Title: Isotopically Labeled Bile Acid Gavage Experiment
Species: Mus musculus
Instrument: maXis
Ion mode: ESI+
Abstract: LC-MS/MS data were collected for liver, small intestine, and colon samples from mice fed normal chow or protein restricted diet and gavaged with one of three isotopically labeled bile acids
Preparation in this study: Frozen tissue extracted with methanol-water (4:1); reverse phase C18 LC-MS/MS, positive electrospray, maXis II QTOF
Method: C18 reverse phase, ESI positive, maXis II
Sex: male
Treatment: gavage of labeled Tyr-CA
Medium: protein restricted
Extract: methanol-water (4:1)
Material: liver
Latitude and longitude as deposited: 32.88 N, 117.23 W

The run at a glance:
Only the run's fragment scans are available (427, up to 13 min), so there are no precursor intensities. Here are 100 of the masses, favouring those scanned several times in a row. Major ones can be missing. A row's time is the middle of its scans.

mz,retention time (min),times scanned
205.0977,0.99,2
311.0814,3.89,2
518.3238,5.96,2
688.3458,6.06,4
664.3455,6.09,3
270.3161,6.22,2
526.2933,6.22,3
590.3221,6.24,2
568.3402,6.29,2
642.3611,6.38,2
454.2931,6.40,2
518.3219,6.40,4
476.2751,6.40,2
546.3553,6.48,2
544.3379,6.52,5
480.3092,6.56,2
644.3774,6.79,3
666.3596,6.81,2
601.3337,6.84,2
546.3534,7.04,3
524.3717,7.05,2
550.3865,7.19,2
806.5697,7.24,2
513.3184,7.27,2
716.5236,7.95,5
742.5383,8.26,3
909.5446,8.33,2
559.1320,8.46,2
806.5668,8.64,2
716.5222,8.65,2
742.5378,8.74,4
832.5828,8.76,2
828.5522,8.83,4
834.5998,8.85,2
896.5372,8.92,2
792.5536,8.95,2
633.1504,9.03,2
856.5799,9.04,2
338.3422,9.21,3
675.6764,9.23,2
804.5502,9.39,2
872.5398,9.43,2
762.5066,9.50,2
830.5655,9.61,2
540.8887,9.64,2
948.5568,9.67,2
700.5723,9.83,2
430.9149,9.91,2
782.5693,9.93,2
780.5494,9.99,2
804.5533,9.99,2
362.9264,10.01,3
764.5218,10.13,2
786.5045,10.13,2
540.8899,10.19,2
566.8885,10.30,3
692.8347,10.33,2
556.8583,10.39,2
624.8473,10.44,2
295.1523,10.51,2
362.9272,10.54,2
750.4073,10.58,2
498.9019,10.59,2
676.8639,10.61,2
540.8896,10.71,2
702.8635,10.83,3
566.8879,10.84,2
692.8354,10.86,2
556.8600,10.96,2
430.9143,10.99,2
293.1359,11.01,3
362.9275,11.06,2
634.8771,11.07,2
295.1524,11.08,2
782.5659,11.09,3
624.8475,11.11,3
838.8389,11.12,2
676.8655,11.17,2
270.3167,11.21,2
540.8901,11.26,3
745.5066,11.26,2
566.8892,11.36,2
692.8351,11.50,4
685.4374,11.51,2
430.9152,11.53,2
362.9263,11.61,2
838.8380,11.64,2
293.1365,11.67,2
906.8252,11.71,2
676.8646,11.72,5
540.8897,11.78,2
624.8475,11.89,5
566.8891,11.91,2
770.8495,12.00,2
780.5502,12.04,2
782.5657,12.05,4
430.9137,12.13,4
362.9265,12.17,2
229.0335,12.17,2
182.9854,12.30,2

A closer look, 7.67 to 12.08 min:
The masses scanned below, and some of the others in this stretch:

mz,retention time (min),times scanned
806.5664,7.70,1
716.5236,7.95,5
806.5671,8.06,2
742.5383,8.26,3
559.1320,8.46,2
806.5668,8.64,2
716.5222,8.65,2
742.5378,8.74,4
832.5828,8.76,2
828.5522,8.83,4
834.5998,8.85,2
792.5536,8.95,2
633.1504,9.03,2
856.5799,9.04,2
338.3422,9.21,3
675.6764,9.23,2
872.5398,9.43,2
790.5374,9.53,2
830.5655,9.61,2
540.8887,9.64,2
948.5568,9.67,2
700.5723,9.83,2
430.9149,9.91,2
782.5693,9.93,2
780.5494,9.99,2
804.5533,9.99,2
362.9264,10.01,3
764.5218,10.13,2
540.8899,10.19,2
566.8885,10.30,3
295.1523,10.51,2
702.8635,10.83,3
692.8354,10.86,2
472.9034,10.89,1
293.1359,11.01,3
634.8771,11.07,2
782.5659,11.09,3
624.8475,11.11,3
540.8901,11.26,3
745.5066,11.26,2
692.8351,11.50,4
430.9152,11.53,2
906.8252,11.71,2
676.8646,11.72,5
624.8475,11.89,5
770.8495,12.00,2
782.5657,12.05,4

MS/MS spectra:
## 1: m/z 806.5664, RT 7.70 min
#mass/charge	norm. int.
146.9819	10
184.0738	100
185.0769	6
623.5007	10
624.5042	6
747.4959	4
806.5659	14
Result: C46H81NO8P+; most likely C46H80NO8P as [M+H]+. No structure assigned. Class: Glycerophospholipids.
Peak assignments:
- 184.0738 C5H15NO4P+
- 623.5007 C34H72O7P+ (C12H9NO lost)
- 747.4959 C43H72O8P+ (C3H9N lost)
- 806.5659 precursor

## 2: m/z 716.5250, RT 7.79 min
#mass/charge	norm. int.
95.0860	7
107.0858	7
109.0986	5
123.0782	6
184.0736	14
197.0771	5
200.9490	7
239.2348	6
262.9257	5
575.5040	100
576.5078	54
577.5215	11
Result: The ion is C39H75NO8P+. Class: Glycerophospholipids.
Peak assignments:
- 95.0860 C7H11+
- 107.0858 C8H11+
- 184.0736 C5H15NO4P+
- 575.5040 C37H67O4+ (C2H8NO4P lost)
- 577.5215 C37H69O4+ (C2H6NO4P lost)

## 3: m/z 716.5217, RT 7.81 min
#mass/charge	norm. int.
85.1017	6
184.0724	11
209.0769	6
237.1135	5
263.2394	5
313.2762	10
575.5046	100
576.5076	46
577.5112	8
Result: The ion is C39H75NO8P+. Class: Glycerophospholipids.
Peak assignments:
- 85.1017 C6H13+
- 237.1135 C13H17O4+
- 575.5046 C37H67O4+ (C2H8NO4P lost)

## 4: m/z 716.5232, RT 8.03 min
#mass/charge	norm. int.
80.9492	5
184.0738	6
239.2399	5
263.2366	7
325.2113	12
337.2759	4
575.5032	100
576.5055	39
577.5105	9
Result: The ion is C39H75NO8P+. Class: Glycerophospholipids.
Peak assignments:
- 184.0738 C5H15NO4P+
- 263.2366 C18H31O+
- 575.5032 C37H67O4+ (C2H8NO4P lost)

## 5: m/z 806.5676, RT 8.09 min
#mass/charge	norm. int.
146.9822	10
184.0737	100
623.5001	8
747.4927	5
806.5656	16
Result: C46H81NO8P+; most likely C46H80NO8P as [M+H]+. No structure assigned. Class: Glycerophospholipids.
Peak assignments:
- 184.0737 C5H15NO4P+
- 623.5001 C34H72O7P+ (C12H9NO lost)
- 806.5656 precursor

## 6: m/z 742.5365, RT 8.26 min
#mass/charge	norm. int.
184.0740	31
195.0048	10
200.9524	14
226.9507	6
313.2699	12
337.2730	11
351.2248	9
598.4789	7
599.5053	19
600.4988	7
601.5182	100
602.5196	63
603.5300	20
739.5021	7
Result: The ion is C41H77NO8P+. Class: Glycerophospholipids.
Peak assignments:
- 184.0740 C5H15NO4P+
- 195.0048 C5H8O6P+
- 599.5053 C39H67O4+
- 600.4988 C38H66NO4+
- 601.5182 C39H69O4+ (C2H8NO4P lost)

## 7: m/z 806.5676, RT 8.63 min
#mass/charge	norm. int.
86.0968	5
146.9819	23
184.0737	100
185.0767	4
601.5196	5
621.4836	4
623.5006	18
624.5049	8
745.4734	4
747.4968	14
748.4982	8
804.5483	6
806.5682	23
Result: C46H81NO8P+; most likely C46H80NO8P as [M+H]+. No structure assigned. Class: Glycerophospholipids.
Peak assignments:
- 86.0968 C5H12N+
- 184.0737 C5H15NO4P+
- 601.5196 C39H69O4+
- 623.5006 C34H72O7P+ (C12H9NO lost)
- 747.4968 C43H72O8P+ (C3H9N lost)
- 806.5682 precursor

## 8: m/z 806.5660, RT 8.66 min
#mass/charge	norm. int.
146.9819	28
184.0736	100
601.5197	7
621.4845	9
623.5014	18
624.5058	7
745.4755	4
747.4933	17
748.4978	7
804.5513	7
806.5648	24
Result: C46H81NO8P+; most likely C46H80NO8P as [M+H]+. No structure assigned. Class: Glycerophospholipids.
Peak assignments:
- 184.0736 C5H15NO4P+
- 601.5197 C39H69O4+
- 621.4845 C34H70O7P+ (C12H11NO lost)
- 623.5014 C34H72O7P+ (C12H9NO lost)
- 806.5648 precursor

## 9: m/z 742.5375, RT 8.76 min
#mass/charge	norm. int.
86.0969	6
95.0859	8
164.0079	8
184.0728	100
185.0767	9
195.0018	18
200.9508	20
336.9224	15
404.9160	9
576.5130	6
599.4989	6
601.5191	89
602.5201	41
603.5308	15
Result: The ion is C41H77NO8P+. Class: Glycerophospholipids.
Peak assignments:
- 86.0969 C5H12N+
- 95.0859 C7H11+
- 184.0728 C5H15NO4P+
- 601.5191 C39H69O4+ (C2H8NO4P lost)

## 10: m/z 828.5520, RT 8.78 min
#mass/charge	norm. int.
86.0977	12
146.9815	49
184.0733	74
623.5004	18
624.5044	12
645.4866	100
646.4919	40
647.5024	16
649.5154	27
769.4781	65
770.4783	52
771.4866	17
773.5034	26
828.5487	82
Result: The ion is C46H80NNaO8P+. Class: Glycerophospholipids.
Peak assignments:
- 146.9815 C2H5NaO4P+
- 769.4781 C43H71NaO8P+ (C3H9N lost)
- 828.5487 precursor

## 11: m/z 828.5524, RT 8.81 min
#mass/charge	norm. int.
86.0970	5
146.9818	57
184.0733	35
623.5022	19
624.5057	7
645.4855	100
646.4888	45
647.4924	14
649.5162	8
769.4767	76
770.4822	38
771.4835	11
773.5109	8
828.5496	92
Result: The ion is C46H80NNaO8P+. Class: Glycerophospholipids.
Peak assignments:
- 86.0970 C5H12N+
- 146.9818 C2H5NaO4P+
- 769.4767 C43H71NaO8P+ (C3H9N lost)
- 828.5496 precursor

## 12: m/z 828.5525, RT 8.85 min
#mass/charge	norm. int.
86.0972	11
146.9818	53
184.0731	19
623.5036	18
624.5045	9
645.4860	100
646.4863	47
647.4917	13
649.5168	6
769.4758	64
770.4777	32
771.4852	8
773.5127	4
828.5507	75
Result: The ion is C46H80NNaO8P+. Class: Glycerophospholipids.
Peak assignments:
- 86.0972 C5H12N+
- 146.9818 C2H5NaO4P+
- 828.5507 precursor

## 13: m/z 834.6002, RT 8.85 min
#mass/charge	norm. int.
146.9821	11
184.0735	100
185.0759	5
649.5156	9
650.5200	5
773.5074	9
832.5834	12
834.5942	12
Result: Lipid PC 40:6 (C48H84NO8P, [M+H]+); chains and positions are not fixed.
Peak assignments:
- 184.0735 C5H15NO4P+
- 649.5156 C36H74O7P+ (C12H11NO lost)
- 834.5942 precursor

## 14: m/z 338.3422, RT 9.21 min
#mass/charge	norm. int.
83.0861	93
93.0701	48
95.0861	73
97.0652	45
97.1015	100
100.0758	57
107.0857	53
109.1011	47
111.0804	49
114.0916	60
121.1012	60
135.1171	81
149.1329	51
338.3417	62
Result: The ion is C22H44NO+. Class: Fatty Acyls.
Peak assignments:
- 83.0861 C6H11+
- 93.0701 C7H9+
- 95.0861 C7H11+
- 97.0652 C6H9O+
- 97.1015 C7H13+
- 100.0758 C5H10NO+
- 107.0857 C8H11+
- 109.1011 C8H13+
- 111.0804 C7H11O+
- 114.0916 C6H12NO+
- 121.1012 C9H13+
- 135.1171 C10H15+
- 149.1329 C11H17+
- 338.3417 precursor

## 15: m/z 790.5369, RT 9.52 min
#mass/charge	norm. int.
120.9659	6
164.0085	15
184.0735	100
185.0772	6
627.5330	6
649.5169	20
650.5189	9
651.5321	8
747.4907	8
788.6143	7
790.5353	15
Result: The ion is C45H77NO8P+. Class: Glycerophospholipids. A better scan would help confirm this.
Peak assignments:
- 184.0735 C5H15NO4P+
- 790.5353 precursor

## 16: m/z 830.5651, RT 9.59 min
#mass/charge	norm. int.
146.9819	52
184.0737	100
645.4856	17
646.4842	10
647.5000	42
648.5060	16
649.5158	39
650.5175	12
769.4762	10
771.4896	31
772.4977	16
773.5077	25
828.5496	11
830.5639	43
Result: The ion is C46H82NNaO8P+. Class: Glycerophospholipids. A better scan would help confirm this.
Peak assignments:
- 146.9819 C2H5NaO4P+
- 830.5639 precursor

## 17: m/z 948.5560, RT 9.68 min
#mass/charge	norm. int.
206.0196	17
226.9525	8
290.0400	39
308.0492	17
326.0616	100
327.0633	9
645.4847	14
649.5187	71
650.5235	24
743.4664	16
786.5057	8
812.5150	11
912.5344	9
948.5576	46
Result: C49H84NNaO13P+; most likely C49H84NO13P as [M+Na]+. No structure assigned. Class: Glycerophospholipids. A better scan would help confirm this.
Peak assignments:
- 206.0196 C4H10NNaO5P+
- 290.0400 C8H14NNaO7P+
- 743.4664 C43H68O8P+
- 786.5057 C43H74NNaO8P+ (C6H10O5 lost)
- 948.5576 precursor
Candidates for C49H84NO13P [M+Na]+, with the chance of each:
- CCC=CCC=CCC=CCC=CCC=CCC=CCCC(=O)OC(COC(=O)CCCCCCCCCCCCCCC)COP(=O)(O)OCCNCC1(O)OCC(O)C(O)C1O, p=0.37
- CCCCCC=CCC=CCC=CCC=CCCCC(=O)OC(COC(=O)CCCCCCCC=CCC=CCCCCC)COP(=O)(O)OCCNCC1(O)OCC(O)C(O)C1O, p=0.06
- other, p=0.57

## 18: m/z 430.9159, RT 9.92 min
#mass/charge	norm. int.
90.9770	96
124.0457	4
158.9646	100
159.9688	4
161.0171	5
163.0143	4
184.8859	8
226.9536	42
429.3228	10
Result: Reads as salt cluster ion.

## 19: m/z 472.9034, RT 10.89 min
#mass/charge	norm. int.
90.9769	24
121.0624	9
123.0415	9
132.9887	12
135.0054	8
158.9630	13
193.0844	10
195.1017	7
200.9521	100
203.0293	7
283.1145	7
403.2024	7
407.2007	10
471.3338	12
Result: Reads as inorganic or metal-containing ion.

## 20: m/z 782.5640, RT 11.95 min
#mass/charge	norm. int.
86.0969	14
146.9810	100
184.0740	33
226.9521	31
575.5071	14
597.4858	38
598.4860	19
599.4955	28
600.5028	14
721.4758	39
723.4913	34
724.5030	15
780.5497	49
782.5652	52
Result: Tentative composition C42H82NNaO8P+.

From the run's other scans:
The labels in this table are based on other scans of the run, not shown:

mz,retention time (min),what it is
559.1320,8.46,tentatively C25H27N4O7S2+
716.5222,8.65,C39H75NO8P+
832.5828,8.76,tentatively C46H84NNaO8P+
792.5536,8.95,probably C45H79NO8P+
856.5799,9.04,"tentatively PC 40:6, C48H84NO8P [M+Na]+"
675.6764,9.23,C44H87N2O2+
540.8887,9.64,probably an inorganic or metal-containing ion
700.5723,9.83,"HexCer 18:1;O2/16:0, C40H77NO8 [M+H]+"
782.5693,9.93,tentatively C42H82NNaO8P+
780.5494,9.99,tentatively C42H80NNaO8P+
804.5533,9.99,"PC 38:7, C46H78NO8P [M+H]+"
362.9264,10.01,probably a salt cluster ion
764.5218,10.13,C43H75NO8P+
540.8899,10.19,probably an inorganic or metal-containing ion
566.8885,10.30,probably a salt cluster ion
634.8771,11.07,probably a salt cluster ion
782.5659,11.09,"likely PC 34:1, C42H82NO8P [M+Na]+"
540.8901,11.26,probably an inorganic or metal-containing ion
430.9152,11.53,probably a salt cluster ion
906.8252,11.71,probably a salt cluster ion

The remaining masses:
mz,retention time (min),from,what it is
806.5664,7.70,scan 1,probably C46H80NO8P [M+H]+
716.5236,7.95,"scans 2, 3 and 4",C39H75NO8P+
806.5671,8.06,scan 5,probably C46H80NO8P [M+H]+
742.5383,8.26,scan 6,C41H77NO8P+
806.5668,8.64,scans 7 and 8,probably C46H80NO8P [M+H]+
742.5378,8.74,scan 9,C41H77NO8P+
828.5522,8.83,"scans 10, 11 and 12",C46H80NNaO8P+
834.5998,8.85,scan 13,"PC 40:6, C48H84NO8P [M+H]+"
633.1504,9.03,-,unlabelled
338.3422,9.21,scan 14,C22H44NO+
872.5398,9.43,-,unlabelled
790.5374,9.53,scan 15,probably C45H77NO8P+
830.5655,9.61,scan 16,probably C46H82NNaO8P+
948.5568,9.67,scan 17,probably C49H84NO13P [M+Na]+
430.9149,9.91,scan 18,probably a salt cluster ion
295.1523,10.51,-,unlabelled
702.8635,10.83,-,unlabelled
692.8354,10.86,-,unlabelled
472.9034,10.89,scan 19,probably an inorganic or metal-containing ion
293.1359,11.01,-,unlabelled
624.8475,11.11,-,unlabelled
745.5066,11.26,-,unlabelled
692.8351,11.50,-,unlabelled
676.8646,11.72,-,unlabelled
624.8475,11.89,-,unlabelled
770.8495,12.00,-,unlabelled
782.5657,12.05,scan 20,tentatively C42H82NNaO8P+